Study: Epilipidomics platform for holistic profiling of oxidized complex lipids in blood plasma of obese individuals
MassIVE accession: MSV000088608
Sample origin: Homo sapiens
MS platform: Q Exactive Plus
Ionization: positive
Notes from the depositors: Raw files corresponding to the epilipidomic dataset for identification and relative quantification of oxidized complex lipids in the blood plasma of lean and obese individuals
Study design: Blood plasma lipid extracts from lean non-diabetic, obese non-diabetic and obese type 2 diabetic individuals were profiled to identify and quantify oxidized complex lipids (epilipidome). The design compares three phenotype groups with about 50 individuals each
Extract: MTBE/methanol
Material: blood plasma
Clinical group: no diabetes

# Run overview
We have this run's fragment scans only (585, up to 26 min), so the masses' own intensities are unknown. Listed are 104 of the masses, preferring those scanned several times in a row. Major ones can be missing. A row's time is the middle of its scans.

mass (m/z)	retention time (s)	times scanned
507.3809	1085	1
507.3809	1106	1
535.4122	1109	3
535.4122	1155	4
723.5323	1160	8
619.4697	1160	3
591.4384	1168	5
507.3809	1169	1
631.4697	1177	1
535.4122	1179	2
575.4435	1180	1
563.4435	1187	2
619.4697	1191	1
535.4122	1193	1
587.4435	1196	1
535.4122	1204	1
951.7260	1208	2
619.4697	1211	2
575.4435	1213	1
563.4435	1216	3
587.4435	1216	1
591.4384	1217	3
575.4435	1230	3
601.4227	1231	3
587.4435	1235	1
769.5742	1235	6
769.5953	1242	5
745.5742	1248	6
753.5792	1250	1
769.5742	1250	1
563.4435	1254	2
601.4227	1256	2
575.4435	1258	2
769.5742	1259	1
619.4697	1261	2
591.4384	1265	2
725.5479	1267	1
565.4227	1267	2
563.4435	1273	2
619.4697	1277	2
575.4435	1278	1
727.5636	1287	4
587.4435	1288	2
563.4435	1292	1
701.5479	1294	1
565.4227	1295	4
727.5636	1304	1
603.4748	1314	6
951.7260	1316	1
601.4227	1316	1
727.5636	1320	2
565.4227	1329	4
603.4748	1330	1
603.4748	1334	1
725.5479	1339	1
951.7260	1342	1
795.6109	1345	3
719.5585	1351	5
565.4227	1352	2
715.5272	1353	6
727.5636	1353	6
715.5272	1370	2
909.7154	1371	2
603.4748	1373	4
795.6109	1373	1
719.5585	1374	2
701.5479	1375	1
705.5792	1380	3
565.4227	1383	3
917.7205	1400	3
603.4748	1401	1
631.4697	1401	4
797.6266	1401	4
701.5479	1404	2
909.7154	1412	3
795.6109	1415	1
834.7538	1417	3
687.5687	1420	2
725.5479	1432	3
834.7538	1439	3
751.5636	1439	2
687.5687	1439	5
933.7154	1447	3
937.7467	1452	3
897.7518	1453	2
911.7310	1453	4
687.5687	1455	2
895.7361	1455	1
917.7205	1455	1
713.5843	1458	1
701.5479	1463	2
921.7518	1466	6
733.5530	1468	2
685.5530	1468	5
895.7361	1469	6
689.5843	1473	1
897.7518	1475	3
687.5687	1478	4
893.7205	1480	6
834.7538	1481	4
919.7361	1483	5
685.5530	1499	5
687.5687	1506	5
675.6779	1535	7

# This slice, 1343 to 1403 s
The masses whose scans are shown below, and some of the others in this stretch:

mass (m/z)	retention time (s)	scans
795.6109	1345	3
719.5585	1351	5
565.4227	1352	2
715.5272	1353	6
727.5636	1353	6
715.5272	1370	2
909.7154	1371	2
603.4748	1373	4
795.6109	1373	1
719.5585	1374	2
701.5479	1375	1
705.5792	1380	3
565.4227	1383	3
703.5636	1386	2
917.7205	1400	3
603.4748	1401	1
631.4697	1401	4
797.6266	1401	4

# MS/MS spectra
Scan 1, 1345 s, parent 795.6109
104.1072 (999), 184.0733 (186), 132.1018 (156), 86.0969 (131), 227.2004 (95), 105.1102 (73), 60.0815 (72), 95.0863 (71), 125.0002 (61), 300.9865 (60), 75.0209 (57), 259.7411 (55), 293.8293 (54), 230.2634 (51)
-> Small ions: 104.1072 C5H14NO+, 95.0863 C7H11+, 86.0969 C5H12N+. Possible markers: 104.1072 (choline). No formula scored well. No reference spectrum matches.

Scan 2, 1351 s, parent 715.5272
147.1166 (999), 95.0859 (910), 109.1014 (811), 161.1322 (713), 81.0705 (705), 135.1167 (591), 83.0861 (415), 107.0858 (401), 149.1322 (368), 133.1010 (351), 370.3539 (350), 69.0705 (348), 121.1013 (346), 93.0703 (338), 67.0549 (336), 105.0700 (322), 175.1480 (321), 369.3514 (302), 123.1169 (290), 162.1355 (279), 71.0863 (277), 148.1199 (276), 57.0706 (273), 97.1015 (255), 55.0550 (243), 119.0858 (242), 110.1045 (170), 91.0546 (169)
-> Small ions: 123.1169 C9H15+, 121.1013 C9H13+, 119.0858 C9H11+, 109.1014 C8H13+, 107.0858 C8H11+, 105.0700 C8H9+, 97.1015 C7H13+, 95.0859 C7H11+, 93.0703 C7H9+, 91.0546 C7H7+, 83.0861 C6H11+, 81.0705 C6H9+, 71.0863 C5H11+, 69.0705 C5H9+, 67.0549 C5H7+. Possible markers: 91.0546 (benzyl or tropylium). No formula scored well. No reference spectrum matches.

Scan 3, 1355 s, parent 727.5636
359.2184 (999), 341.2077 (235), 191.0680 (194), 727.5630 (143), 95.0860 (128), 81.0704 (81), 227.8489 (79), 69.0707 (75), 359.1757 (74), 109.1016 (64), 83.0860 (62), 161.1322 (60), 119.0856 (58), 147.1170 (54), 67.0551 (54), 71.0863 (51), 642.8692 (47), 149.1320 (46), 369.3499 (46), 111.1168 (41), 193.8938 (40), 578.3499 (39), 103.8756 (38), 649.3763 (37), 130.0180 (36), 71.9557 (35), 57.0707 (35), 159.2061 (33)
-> Tentative composition C47H76NaO4+.

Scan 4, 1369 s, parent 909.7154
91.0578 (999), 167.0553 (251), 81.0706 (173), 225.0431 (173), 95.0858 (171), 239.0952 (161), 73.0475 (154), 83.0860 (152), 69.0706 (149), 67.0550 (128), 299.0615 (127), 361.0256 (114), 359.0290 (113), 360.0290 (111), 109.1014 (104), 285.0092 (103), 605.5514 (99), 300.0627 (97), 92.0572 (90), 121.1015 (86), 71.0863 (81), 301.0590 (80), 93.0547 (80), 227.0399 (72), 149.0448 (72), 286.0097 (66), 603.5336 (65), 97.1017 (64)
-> Small ions: 149.0448 C5H9O5+, 121.1015 C9H13+, 109.1014 C8H13+, 97.1017 C7H13+, 95.0858 C7H11+, 93.0547 C3H9O3+, 83.0860 C6H11+, 81.0706 C6H9+, 69.0706 C5H9+. No formula scored well. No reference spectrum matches.

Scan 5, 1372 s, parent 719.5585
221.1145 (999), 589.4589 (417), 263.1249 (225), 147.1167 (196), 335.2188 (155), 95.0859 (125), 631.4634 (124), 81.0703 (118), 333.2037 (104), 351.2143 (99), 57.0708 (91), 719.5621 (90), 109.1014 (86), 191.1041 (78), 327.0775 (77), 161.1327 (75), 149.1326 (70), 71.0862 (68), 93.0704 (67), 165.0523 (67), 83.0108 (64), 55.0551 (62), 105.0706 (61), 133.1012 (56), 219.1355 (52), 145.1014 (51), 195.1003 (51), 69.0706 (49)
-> Small ions: 161.1327 C12H17+, 145.1014 C11H13+, 109.1014 C8H13+, 105.0706 C8H9+, 95.0859 C7H11+, 93.0704 C7H9+, 81.0703 C6H9+, 71.0862 C5H11+. No formula scored well. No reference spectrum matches.

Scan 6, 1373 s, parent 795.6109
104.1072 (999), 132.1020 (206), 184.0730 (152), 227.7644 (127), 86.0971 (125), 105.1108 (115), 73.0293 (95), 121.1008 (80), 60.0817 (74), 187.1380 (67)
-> Small ions: 132.1020 C6H14NO2+, 104.1072 C5H14NO+, 86.0971 C5H12N+. Possible markers: 104.1072 (choline). No formula scored well. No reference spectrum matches.

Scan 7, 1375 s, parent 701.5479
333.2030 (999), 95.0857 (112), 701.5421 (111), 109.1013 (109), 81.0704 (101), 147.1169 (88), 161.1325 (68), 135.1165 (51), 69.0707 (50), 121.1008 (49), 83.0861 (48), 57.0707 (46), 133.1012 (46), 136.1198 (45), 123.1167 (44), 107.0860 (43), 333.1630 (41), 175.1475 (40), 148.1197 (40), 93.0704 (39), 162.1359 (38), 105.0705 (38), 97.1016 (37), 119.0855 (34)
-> Tentative composition C45H74NaO4+.

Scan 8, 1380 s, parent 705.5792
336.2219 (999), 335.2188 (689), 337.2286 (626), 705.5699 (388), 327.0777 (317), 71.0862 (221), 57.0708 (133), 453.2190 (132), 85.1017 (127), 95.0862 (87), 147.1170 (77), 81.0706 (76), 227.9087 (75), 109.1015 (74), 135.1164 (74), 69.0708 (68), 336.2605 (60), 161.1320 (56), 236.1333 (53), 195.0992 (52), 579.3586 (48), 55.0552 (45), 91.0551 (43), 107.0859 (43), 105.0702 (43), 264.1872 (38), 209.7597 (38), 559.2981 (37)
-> Small ions: 147.1170 C11H15+, 109.1015 C8H13+, 95.0862 C7H11+, 85.1017 C6H13+, 81.0706 C6H9+, 71.0862 C5H11+. No formula scored well. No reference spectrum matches.

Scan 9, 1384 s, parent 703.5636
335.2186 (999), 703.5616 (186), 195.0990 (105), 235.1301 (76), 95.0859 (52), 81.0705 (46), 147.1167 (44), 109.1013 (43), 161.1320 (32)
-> Tentative composition C45H76NaO4+.

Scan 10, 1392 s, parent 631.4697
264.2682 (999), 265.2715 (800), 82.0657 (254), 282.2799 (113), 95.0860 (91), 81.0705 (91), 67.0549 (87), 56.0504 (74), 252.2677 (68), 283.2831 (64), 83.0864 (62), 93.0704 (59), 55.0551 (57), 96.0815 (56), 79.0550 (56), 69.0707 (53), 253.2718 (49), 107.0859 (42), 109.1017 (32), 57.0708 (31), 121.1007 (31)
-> Small ions: 96.0815 C6H10N+, 95.0860 C7H11+, 93.0704 C7H9+, 82.0657 C5H8N+, 81.0705 C6H9+, 79.0550 C6H7+, 67.0549 C5H7+. No formula scored well. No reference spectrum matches.

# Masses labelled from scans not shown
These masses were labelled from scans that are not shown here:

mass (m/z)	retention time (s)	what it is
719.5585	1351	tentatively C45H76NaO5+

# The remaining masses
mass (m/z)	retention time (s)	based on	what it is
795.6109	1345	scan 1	unlabelled
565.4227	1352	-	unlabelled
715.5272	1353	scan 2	unlabelled
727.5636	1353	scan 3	tentatively C47H76NaO4+
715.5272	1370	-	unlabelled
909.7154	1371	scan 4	unlabelled
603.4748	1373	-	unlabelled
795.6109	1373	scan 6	unlabelled
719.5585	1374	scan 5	unlabelled
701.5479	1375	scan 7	tentatively C45H74NaO4+
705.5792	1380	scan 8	unlabelled
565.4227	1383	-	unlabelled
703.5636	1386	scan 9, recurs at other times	tentatively C45H76NaO4+ (perhaps background, or a peak's tail)
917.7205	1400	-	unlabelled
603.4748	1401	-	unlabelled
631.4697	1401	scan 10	unlabelled
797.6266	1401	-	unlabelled